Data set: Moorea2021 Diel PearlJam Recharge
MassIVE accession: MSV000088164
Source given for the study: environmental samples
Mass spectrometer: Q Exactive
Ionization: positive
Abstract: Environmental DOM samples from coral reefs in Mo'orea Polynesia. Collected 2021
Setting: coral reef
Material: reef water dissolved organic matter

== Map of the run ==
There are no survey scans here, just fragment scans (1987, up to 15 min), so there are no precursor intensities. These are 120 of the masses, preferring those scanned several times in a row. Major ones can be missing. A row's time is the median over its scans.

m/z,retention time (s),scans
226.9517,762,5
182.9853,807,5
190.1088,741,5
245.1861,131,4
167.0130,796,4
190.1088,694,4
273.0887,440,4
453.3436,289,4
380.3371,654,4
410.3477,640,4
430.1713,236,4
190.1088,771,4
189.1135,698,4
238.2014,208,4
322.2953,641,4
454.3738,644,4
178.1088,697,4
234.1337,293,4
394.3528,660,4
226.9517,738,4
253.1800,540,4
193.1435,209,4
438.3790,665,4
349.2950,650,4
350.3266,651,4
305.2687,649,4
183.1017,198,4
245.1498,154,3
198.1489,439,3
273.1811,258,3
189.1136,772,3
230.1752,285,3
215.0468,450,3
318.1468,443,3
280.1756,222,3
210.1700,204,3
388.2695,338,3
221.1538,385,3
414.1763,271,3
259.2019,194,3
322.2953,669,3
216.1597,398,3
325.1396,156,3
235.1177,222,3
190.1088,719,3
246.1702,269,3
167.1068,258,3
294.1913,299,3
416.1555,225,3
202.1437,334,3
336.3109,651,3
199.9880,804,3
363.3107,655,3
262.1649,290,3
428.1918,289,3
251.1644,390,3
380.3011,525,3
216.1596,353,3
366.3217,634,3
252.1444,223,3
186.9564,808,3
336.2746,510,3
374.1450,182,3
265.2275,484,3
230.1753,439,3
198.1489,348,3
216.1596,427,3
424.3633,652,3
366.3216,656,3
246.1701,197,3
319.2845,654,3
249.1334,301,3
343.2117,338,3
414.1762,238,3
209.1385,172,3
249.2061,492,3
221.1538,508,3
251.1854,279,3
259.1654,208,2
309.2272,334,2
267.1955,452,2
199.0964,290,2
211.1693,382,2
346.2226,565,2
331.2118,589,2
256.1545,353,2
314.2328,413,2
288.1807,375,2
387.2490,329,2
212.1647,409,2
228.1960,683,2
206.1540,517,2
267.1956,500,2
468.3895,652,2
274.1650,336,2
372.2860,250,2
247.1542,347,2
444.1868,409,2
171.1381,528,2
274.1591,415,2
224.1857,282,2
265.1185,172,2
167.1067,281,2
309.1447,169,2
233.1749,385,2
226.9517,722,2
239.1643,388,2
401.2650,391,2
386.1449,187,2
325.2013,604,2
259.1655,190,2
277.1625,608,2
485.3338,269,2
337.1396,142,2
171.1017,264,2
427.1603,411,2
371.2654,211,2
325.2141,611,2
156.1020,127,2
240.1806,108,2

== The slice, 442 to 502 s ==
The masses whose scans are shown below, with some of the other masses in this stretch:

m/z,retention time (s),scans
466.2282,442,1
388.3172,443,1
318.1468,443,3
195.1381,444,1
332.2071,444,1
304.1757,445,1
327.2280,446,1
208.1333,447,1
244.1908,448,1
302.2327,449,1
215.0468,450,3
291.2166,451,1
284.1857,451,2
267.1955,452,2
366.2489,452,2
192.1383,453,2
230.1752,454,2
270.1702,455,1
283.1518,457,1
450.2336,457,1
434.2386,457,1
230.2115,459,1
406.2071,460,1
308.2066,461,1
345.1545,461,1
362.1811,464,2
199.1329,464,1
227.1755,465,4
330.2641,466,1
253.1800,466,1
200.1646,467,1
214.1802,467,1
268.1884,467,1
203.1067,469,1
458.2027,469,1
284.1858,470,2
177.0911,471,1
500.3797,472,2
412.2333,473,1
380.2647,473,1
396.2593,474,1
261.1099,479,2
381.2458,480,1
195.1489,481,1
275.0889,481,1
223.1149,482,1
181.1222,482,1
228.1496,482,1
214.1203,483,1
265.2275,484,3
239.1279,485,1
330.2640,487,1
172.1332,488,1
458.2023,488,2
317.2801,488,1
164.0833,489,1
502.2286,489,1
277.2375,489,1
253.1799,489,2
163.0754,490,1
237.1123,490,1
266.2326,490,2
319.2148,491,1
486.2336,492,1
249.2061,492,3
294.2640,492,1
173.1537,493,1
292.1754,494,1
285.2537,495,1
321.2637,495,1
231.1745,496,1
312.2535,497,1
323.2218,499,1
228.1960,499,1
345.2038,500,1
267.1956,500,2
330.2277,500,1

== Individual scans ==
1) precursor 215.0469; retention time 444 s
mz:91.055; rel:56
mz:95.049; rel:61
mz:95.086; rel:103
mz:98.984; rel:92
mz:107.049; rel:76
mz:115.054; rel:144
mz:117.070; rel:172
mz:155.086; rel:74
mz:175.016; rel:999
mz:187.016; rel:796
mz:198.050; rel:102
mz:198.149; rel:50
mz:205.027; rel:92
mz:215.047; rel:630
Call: Composition C9H12O4P+; not identified further.
Peaks:
215.047 = precursor
187.016 = C7H8O4P+ loss of C2H4
175.016 = C6H8O4P+ loss of C3H4
117.070 = C9H9+ loss of H3PO4
115.054 = C9H7+
107.049 = C7H7O+
98.984 = H4O4P+
95.086 = C7H11+
95.049 = C6H7O+
91.055 = C7H7+

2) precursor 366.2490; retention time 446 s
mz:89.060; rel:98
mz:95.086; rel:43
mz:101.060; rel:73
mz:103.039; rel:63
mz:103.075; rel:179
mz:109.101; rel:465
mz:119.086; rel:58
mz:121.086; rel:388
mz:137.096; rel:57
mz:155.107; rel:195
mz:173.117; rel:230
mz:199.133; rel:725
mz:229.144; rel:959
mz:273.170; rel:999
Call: Likely formula C17H32O7 ([M+NH4]+, ion C17H36NO7+).
Peaks:
273.170 = C14H25O5+
199.133 = C11H19O3+
173.117 = C9H17O3+
155.107 = C9H15O2+
137.096 = C9H13O+
121.086 = C5H13O3+
119.086 = C9H11+
109.101 = C8H13+
103.075 = C5H11O2+
103.039 = C4H7O3+
101.060 = C5H9O2+
95.086 = C7H11+
89.060 = C4H9O2+

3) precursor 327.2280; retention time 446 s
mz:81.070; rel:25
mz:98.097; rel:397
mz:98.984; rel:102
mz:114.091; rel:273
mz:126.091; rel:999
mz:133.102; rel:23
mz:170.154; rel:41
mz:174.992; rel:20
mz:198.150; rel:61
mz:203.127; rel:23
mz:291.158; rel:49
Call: Candidate ion formulas, none certain: C17H31N2O4+, score 0.63. Assuming C17H31N2O4+: fragments: 198.150 C11H20NO2+, 170.154 C10H20NO+, 126.091 C7H12NO+, 114.091 C6H12NO+, 98.097 C6H12N+. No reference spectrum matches.

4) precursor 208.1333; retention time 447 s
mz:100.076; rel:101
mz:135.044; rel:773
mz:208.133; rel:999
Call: Composition C12H18NO2+; not identified further. Likely class: Benzene and substituted derivatives.
Peaks:
208.133 = precursor
135.044 = C8H7O2+ loss of C4H11N
100.076 = C5H10NO+

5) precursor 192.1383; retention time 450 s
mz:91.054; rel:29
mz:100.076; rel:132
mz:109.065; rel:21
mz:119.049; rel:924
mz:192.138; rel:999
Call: Best structure, with high confidence: DEET, CCN(CC)C(=O)c1cccc(C)c1 (C12H17NO, [M+H]+). Likely class: Benzene and substituted derivatives.
Possible structures for C12H17NO [M+H]+ (probability):
DEET, CCN(CC)C(=O)c1cccc(C)c1: 94%
none of these: 6%
Peaks:
192.138 = precursor
119.049 = C8H7O+ loss of C4H11N
100.076 = C5H10NO+ loss of C7H8

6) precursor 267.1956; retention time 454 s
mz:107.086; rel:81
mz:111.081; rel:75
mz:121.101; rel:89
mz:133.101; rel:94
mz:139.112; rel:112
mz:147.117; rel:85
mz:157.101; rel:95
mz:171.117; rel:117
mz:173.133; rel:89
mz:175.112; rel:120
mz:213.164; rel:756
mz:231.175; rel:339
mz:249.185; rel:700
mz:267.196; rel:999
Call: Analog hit: aphidicolin | CC1(CO)C(O)CCC2(C)C1CCC1CC3CC12CCC3(O)CO | [M+H-H2O]+ | delta -54.0470 | -C4H6. Ion formula C16H27O3+. Treat the relationship as a lead only.
Peaks:
267.196 = precursor
249.185 = C16H25O2+ loss of H2O
231.175 = C16H23O+ loss of 2 H2O
213.164 = C16H21+ loss of 3 H2O
173.133 = C13H17+
171.117 = C13H15+
147.117 = C11H15+
133.101 = C10H13+
121.101 = C9H13+
107.086 = C8H11+

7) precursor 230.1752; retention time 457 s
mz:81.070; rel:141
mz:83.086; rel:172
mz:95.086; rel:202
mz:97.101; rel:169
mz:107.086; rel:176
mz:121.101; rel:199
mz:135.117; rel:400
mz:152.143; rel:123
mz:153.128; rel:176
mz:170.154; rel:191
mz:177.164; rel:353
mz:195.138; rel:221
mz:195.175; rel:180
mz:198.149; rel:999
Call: Composition C12H24NO3+; not identified further.
Peaks:
198.149 = C11H20NO2+ loss of CH4O
195.138 = C12H19O2+ loss of H2O + NH3
170.154 = C10H20NO+ loss of C2H4O2
153.128 = C10H17O+ loss of C2H7NO2
152.143 = C10H18N+ loss of C2H6O3
135.117 = C10H15+
121.101 = C9H13+
107.086 = C8H11+
97.101 = C7H13+
95.086 = C7H11+
83.086 = C6H11+
81.070 = C6H9+

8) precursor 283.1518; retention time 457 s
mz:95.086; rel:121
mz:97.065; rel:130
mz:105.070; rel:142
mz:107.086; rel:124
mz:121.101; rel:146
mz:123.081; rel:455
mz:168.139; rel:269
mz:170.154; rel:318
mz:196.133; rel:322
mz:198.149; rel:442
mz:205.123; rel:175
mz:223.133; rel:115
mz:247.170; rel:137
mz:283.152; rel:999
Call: By mass alone: 121.101 C9H13+, 107.086 C8H11+, 105.070 C8H9+, 97.065 C6H9O+, 95.086 C7H11+. No confident formula. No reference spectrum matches.

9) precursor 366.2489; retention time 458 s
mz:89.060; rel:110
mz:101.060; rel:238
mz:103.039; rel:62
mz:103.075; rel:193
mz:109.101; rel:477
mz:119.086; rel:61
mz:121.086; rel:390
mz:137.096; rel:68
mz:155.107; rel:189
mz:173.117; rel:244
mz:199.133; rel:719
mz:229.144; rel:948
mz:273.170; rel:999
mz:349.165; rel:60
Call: Likely formula C17H32O7 ([M+NH4]+, ion C17H36NO7+).
Peaks:
273.170 = C14H25O5+
199.133 = C11H19O3+
173.117 = C9H17O3+
155.107 = C9H15O2+
137.096 = C9H13O+
121.086 = C5H13O3+
119.086 = C9H11+
109.101 = C8H13+
103.075 = C5H11O2+
103.039 = C4H7O3+
101.060 = C5H9O2+
89.060 = C4H9O2+

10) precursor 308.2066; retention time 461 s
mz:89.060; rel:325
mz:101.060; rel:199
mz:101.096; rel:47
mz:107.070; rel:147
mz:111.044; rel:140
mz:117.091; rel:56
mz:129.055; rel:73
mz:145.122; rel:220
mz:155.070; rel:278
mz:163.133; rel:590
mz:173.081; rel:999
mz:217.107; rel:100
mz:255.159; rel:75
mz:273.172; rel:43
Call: Composition C14H30NO6+; not identified further.
Peaks:
255.159 = C14H23O4+ loss of 2 H2O + NH3
163.133 = C8H19O3+
155.070 = C8H11O3+
145.122 = C8H17O2+
129.055 = C6H9O3+
117.091 = C6H13O2+
111.044 = C6H7O2+
107.070 = C4H11O3+
101.096 = C6H13O+
101.060 = C5H9O2+
89.060 = C4H9O2+

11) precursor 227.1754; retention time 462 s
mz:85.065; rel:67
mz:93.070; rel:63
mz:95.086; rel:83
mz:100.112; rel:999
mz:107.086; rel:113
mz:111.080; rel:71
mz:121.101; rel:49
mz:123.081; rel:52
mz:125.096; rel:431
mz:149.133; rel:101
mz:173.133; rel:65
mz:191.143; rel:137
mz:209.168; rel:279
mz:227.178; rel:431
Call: Composition C12H23N2O2+; not identified further.
Peaks:
227.178 = precursor
149.133 = C11H17+ loss of CH6N2O2
125.096 = C8H13O+
123.081 = C8H11O+
121.101 = C9H13+
111.080 = C7H11O+
107.086 = C8H11+
100.112 = C6H14N+
95.086 = C7H11+
93.070 = C7H9+
85.065 = C5H9O+

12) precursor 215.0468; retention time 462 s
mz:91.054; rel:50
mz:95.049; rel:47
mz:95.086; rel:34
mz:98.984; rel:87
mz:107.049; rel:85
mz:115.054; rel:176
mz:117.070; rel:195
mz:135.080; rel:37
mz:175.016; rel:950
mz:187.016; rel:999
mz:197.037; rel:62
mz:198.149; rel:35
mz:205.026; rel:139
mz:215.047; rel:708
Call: Composition C9H12O4P+; not identified further.
Peaks:
215.047 = precursor
197.037 = C9H10O3P+ loss of H2O
187.016 = C7H8O4P+ loss of C2H4
175.016 = C6H8O4P+ loss of C3H4
117.070 = C9H9+ loss of H3PO4
115.054 = C9H7+
107.049 = C7H7O+
98.984 = H4O4P+
95.049 = C6H7O+
91.054 = C7H7+

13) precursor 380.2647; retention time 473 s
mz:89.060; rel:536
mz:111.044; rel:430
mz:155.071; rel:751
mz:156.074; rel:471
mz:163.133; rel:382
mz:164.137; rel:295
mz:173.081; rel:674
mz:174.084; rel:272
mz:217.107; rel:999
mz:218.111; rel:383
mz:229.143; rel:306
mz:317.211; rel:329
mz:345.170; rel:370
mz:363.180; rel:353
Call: By mass alone: 173.081 C8H13O4+, 163.133 C8H19O3+, 155.071 C8H11O3+, 111.044 C6H7O2+, 89.060 C4H9O2+. Often a marker: 89.060 (polyethylene glycol unit); isomers are possible. Candidate ion formulas, none certain: C18H38NO7+, score 0.11. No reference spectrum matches.

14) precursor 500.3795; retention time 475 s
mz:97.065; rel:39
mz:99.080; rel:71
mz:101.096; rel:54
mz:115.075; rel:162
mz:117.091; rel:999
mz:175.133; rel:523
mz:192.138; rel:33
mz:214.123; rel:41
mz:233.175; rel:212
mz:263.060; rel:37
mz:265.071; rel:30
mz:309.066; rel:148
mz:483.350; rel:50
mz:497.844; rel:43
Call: Likely PPG (8), CC(O)COC(C)COC(C)COC(C)COC(C)COC(C)COC(C)COC(C)CO (C24H50O9, [M+NH4]+). Likely class: Organooxygen compounds.
Possible structures for C24H50O9 [M+NH4]+ (probability):
PPG (8), CC(O)COC(C)COC(C)COC(C)COC(C)COC(C)COC(C)COC(C)CO: 75%
OCCCOCCCOCCCOCCCOCCCOCCCOCCCOCCCO: 5%
CC(O)COC(C)COC(C)COC(C)COCC(C)OCC(C)OCC(C)OCC(C)O: 4%
none of these: 16%
Peaks:
233.175 = C12H25O4+
214.123 = C14H16NO+
175.133 = C9H19O3+
117.091 = C6H13O2+
115.075 = C6H11O2+
101.096 = C6H13O+
99.080 = C6H11O+

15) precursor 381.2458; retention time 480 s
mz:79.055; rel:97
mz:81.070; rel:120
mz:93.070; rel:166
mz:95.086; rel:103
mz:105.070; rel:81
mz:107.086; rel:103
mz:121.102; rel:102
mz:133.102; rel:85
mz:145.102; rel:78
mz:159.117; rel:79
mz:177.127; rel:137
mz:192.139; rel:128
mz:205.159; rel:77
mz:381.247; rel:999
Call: By mass alone: 159.117 C12H15+, 145.102 C11H13+, 133.102 C10H13+, 121.102 C9H13+, 107.086 C8H11+, 105.070 C8H9+, 95.086 C7H11+, 93.070 C7H9+, 81.070 C6H9+, 79.055 C6H7+. No confident formula. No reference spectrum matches.

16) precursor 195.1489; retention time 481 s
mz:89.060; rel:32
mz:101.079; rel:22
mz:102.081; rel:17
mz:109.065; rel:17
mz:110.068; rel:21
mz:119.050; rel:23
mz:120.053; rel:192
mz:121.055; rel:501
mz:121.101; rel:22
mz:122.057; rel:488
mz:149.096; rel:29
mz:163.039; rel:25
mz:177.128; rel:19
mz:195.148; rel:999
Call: By mass alone: 149.096 C10H13O+. No confident formula. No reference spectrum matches.

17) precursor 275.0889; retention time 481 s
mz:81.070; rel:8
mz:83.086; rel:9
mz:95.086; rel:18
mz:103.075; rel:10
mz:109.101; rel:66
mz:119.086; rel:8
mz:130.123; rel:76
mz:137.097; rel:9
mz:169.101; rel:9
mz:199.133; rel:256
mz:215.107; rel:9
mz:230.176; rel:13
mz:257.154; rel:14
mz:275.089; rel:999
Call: Composition C13H16NaO5+; not identified further. Another ion of the same compound would help confirm this.

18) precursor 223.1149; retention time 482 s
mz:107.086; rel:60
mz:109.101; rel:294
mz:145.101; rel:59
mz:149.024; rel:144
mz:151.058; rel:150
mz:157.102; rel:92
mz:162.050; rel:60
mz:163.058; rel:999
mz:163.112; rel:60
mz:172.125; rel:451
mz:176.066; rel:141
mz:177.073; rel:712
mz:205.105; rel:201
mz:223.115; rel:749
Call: Likely formula C13H18OS ([M+H]+, ion C13H19OS+). Likely class: Thiophenols.
Peaks:
223.115 = precursor
205.105 = C13H17S+ loss of H2O
177.073 = C11H13S+ loss of C2H6O
176.066 = C11H12S+•
172.125 = C13H16+•
163.112 = C11H15O+ loss of C2H4S
163.058 = C10H11S+ loss of C3H8O
157.102 = C12H13+
151.058 = C9H11S+ loss of C4H8O
145.101 = C11H13+ loss of C2H6OS
109.101 = C8H13+
107.086 = C8H11+

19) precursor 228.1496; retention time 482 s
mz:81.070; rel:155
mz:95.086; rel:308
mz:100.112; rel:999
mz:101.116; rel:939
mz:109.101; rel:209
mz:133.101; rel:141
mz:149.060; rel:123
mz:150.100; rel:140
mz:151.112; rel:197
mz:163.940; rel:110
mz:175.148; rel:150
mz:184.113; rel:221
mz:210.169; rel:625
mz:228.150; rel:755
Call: Best ion formula, uncertain: C14H18N3+. A better scan would help confirm this.
Peaks:
228.150 = precursor
184.113 = C13H14N+ loss of CH4N2
133.101 = C10H13+ loss of C4H5N3
109.101 = C8H13+
100.112 = C6H14N+
95.086 = C7H11+
81.070 = C6H9+

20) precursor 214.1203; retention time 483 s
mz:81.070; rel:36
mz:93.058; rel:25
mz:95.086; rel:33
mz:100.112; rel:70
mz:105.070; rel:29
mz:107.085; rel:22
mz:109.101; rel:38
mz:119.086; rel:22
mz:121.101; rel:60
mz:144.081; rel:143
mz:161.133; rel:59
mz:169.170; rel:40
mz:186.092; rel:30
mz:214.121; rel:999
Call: Best ion formula, uncertain: C12H17NNaO+. A better scan would help confirm this.
Peaks:
214.121 = precursor
161.133 = C12H17+ loss of NNaO
144.081 = C10H10N+
121.101 = C9H13+ loss of C3H4NNaO
119.086 = C9H11+ loss of C3H6NNaO
109.101 = C8H13+
107.085 = C8H11+
105.070 = C8H9+
100.112 = C6H14N+
95.086 = C7H11+
93.058 = C6H7N+•
81.070 = C6H9+

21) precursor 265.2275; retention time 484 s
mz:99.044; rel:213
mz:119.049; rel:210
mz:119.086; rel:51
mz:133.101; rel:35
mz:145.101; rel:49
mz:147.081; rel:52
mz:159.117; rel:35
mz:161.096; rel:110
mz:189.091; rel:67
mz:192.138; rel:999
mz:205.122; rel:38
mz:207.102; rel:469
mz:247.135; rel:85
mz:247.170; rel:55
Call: Best ion formula, uncertain: C16H29N2O+. This spectrum alone may not be enough to confirm it.
Peaks:
192.138 = C12H18NO+ loss of C4H11N
145.101 = C11H13+
119.086 = C9H11+
119.049 = C8H7O+

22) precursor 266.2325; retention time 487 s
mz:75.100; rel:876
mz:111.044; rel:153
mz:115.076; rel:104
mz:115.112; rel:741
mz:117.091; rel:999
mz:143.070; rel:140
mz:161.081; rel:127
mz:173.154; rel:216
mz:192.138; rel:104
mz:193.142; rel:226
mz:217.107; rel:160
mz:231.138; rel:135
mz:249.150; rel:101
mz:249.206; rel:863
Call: [M+NH4]+ of C13H28O4; a weak lead is Tri(propylene glycol) butyl ether, CCCCOCC(C)OCC(C)OCC(C)O or something close to it. Likely class: Organooxygen compounds.
Peaks:
249.206 = C13H29O4+ loss of NH3
173.154 = C10H21O2+
117.091 = C6H13O2+
115.112 = C7H15O+
115.076 = C6H11O2+

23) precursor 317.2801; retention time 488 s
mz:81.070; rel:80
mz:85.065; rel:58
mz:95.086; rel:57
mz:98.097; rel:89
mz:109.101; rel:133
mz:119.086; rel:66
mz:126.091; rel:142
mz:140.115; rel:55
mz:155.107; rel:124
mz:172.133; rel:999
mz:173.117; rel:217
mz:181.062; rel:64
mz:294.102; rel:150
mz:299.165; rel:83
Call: Best ion formula, uncertain: C17H37N2O3+. Another ion of the same compound would help confirm this.
Peaks:
173.117 = C9H17O3+
172.133 = C9H18NO2+
155.107 = C9H15O2+
126.091 = C7H12NO+
119.086 = C9H11+
109.101 = C8H13+
98.097 = C6H12N+
95.086 = C7H11+
85.065 = C5H9O+
81.070 = C6H9+

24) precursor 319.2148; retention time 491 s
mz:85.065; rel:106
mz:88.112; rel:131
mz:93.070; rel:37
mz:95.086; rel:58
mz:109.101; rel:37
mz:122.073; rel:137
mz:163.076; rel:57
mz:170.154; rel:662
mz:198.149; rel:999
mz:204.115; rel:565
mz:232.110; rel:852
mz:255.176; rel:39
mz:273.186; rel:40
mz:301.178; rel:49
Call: By mass alone: 170.154 C10H20NO+, 95.086 C7H11+, 88.112 C5H14N+, 85.065 C5H9O+. Candidate ion formulas, none certain: C16H32ClN2O2+, score 0.12. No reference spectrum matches.

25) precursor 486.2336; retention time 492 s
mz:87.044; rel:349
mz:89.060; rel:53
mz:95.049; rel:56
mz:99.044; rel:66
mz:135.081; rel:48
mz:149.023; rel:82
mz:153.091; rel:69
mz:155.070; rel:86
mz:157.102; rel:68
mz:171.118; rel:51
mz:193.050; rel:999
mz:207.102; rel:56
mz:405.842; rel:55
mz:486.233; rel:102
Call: Likely formula C23H32O10 ([M+NH4]+, ion C23H36NO10+).
Peaks:
486.233 = precursor
207.102 = C12H15O3+
193.050 = C10H9O4+
171.118 = C13H15+
157.102 = C12H13+
155.070 = C8H11O3+
153.091 = C9H13O2+
149.023 = C8H5O3+
135.081 = C9H11O+
99.044 = C5H7O2+
95.049 = C6H7O+
89.060 = C4H9O2+
87.044 = C4H7O2+

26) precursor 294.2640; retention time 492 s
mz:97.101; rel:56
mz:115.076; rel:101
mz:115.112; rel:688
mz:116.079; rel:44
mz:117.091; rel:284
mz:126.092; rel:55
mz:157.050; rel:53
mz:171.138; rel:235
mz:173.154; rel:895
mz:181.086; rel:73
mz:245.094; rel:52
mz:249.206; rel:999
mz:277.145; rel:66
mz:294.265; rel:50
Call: Likely formula C15H32O4 ([M+NH4]+, ion C15H36NO4+).
Possible structures for C15H32O4 [M+NH4]+ (probability):
1-[2-[2-(2-ethoxypropoxy)propoxy]propoxy]butane, CCCCOCC(C)OCC(C)OCC(C)OCC: 11%
none of these: 89%
Peaks:
294.265 = precursor
249.206 = C13H29O4+ loss of C2H7N
117.091 = C6H13O2+
115.112 = C7H15O+
115.076 = C6H11O2+
97.101 = C7H13+

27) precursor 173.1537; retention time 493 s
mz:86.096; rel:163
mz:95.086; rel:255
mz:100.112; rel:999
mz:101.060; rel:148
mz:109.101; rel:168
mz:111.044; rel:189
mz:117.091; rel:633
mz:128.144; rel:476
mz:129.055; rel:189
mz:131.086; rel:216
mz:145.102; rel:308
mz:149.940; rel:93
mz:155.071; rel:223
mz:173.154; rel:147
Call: Precursor loses C4H8 to 117.091. By mass alone: 128.144 C8H18N+, 117.091 C6H13O2+, 101.060 C5H9O2+, 100.112 C6H14N+. No confident formula. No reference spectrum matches.

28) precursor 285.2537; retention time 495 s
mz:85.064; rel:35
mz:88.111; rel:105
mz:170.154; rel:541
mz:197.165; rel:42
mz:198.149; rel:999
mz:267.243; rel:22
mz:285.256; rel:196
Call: [M+H]+ of C16H32N2O2; best candidate, uncertain: N,N'-dipentylhexanediamide, CCCCCNC(=O)CCCCC(=O)NCCCCC. Likely class: Fatty Acyls.
Possible structures for C16H32N2O2 [M+H]+ (probability):
N,N'-dipentylhexanediamide, CCCCCNC(=O)CCCCC(=O)NCCCCC: 59%
N,N'-bis(3-methylbutyl)hexanediamide, CC(C)CCNC(=O)CCCCC(=O)NCCC(C)C: 6%
none of these: 35%
Peaks:
285.256 = precursor
198.149 = C11H20NO2+ loss of C5H13N
197.165 = C11H21N2O+ loss of C5H12O
170.154 = C10H20NO+

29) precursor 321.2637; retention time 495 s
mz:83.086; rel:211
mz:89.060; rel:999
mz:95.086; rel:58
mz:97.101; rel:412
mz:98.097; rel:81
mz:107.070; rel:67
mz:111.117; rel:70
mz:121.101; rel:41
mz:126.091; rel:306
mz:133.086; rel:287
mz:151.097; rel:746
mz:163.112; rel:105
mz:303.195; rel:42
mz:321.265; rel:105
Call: [M+H]+ of C17H36O5; a weak lead is 2-[2-[2-(2-nonoxyethoxy)ethoxy]ethoxy]ethanol, CCCCCCCCCOCCOCCOCCOCCO or something close to it.
Peaks:
321.265 = precursor
163.112 = C11H15O+
151.097 = C6H15O4+
121.101 = C9H13+
111.117 = C8H15+
107.070 = C4H11O3+
97.101 = C7H13+
95.086 = C7H11+
83.086 = C6H11+

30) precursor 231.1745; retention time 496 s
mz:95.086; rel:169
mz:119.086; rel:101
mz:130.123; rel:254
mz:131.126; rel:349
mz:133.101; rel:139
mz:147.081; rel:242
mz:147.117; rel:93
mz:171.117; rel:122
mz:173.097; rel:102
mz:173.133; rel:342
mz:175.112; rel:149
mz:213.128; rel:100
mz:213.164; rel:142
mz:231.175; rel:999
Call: Composition C16H23O+; not identified further.
Peaks:
231.175 = precursor
213.164 = C16H21+ loss of H2O
175.112 = C12H15O+ loss of C4H8
173.133 = C13H17+ loss of C3H6O
173.097 = C12H13O+ loss of C4H10
171.117 = C13H15+ loss of C3H8O
147.117 = C11H15+ loss of C5H8O
147.081 = C10H11O+ loss of C6H12
133.101 = C10H13+ loss of C6H10O
119.086 = C9H11+
95.086 = C7H11+

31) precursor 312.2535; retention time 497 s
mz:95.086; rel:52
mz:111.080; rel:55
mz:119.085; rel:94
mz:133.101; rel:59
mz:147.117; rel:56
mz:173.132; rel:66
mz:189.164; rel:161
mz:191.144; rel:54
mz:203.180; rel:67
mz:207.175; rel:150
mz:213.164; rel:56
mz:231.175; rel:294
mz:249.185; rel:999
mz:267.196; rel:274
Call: Likely formula C18H30O3 ([M+NH4]+, ion C18H34NO3+).
Peaks:
267.196 = C16H27O3+ loss of C2H7N
249.185 = C16H25O2+
231.175 = C16H23O+
213.164 = C16H21+
207.175 = C14H23O+
203.180 = C15H23+
147.117 = C11H15+
133.101 = C10H13+
119.085 = C9H11+
111.080 = C7H11O+
95.086 = C7H11+

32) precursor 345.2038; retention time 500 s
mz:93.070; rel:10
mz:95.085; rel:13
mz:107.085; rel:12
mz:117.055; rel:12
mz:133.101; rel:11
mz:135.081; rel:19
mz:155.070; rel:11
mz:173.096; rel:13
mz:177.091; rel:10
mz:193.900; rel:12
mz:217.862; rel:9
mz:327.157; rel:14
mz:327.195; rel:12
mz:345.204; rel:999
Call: Best ion formula, uncertain: C19H30NaO4+.
Peaks:
345.204 = precursor
177.091 = C11H13O2+
173.096 = C12H13O+
155.070 = C8H11O3+
135.081 = C9H11O+
133.101 = C10H13+
117.055 = C5H9O3+
107.085 = C8H11+
95.085 = C7H11+
93.070 = C7H9+

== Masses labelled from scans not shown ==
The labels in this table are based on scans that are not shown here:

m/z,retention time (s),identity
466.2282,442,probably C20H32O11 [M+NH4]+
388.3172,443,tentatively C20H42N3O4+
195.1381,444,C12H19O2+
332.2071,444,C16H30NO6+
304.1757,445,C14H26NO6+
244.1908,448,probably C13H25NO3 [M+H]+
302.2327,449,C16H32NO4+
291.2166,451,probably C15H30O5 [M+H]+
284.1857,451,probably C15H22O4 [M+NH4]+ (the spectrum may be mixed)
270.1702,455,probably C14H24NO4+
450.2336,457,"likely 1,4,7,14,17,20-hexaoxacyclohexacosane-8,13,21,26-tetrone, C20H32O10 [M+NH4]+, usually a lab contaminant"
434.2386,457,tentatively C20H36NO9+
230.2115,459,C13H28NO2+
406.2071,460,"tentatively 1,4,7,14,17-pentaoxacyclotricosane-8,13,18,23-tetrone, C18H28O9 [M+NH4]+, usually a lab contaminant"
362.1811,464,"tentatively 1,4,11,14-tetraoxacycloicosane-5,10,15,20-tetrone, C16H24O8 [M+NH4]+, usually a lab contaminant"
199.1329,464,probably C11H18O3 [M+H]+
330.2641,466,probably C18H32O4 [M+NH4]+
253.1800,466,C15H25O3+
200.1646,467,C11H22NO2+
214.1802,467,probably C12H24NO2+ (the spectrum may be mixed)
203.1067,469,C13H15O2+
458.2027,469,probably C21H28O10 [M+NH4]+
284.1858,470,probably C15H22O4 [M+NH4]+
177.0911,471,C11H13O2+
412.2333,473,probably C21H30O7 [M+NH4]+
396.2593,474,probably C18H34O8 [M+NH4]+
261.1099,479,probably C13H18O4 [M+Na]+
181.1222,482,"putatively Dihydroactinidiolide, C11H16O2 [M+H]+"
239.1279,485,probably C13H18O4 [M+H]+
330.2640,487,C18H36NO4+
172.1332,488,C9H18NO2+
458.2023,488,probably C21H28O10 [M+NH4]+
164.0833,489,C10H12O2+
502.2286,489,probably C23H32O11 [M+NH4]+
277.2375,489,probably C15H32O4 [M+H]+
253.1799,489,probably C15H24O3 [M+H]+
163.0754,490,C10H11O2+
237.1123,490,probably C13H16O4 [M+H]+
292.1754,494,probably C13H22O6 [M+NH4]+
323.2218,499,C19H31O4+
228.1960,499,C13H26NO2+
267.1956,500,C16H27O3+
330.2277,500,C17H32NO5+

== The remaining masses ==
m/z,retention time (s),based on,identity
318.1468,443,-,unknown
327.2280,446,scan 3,unknown
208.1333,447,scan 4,C12H18NO2+
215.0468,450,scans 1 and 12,C9H12O4P+
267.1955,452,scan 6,C16H27O3+
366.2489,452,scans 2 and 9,probably C17H32O7 [M+NH4]+
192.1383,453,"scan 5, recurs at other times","DEET, C12H17NO [M+H]+ (perhaps background, or a peak's tail)"
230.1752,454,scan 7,C12H24NO3+
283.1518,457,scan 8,unknown
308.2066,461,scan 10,C14H30NO6+
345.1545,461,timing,"probably [M+H]+ of the molecule that gives 362.1811 (C16H24O8), usually a lab contaminant"
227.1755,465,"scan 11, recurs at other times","C12H23N2O2+ (perhaps background, or a peak's tail)"
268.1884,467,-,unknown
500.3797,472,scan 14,"likely PPG (8), C24H50O9 [M+NH4]+, usually a lab contaminant"
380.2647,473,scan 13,unknown
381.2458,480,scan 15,unknown
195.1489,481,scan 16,unknown
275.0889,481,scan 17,probably C13H16NaO5+
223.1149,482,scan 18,probably C13H18OS [M+H]+
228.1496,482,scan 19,tentatively C14H18N3+
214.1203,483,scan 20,tentatively C12H17NNaO+
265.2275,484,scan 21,tentatively C16H29N2O+
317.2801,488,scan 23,tentatively C17H37N2O3+
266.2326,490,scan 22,"tentatively Tri(propylene glycol) butyl ether or an isomer, C13H28O4 [M+NH4]+, usually a lab contaminant"
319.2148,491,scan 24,unknown
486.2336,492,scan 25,probably C23H32O10 [M+NH4]+
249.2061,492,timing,"probably [M+H]+ of the molecule that gives 266.2326 (tentatively Tri(propylene glycol) butyl ether or an isomer), usually a lab contaminant"
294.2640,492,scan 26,probably C15H32O4 [M+NH4]+
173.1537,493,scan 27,unknown
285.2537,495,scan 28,"tentatively N,N'-dipentylhexanediamide, C16H32N2O2 [M+H]+, usually a lab contaminant"
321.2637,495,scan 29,"tentatively 2-[2-[2-(2-nonoxyethoxy)ethoxy]ethoxy]ethanol or an isomer, C17H36O5 [M+H]+, usually a lab contaminant"
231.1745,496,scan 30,C16H23O+
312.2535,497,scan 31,probably C18H30O3 [M+NH4]+
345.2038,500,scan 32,tentatively C19H30NaO4+

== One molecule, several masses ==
- At 464 s, 2 masses probably come from one molecule, tentatively 1,4,11,14-tetraoxacycloicosane-5,10,15,20-tetrone (C16H24O8), usually a lab contaminant: 362.1811 [M+NH4]+ and 345.1545 [M+H]+.
- At 490 s, 2 masses probably come from one molecule, tentatively Tri(propylene glycol) butyl ether or an isomer (C13H28O4), usually a lab contaminant: 266.2326 [M+NH4]+ and 249.2061 [M+H]+.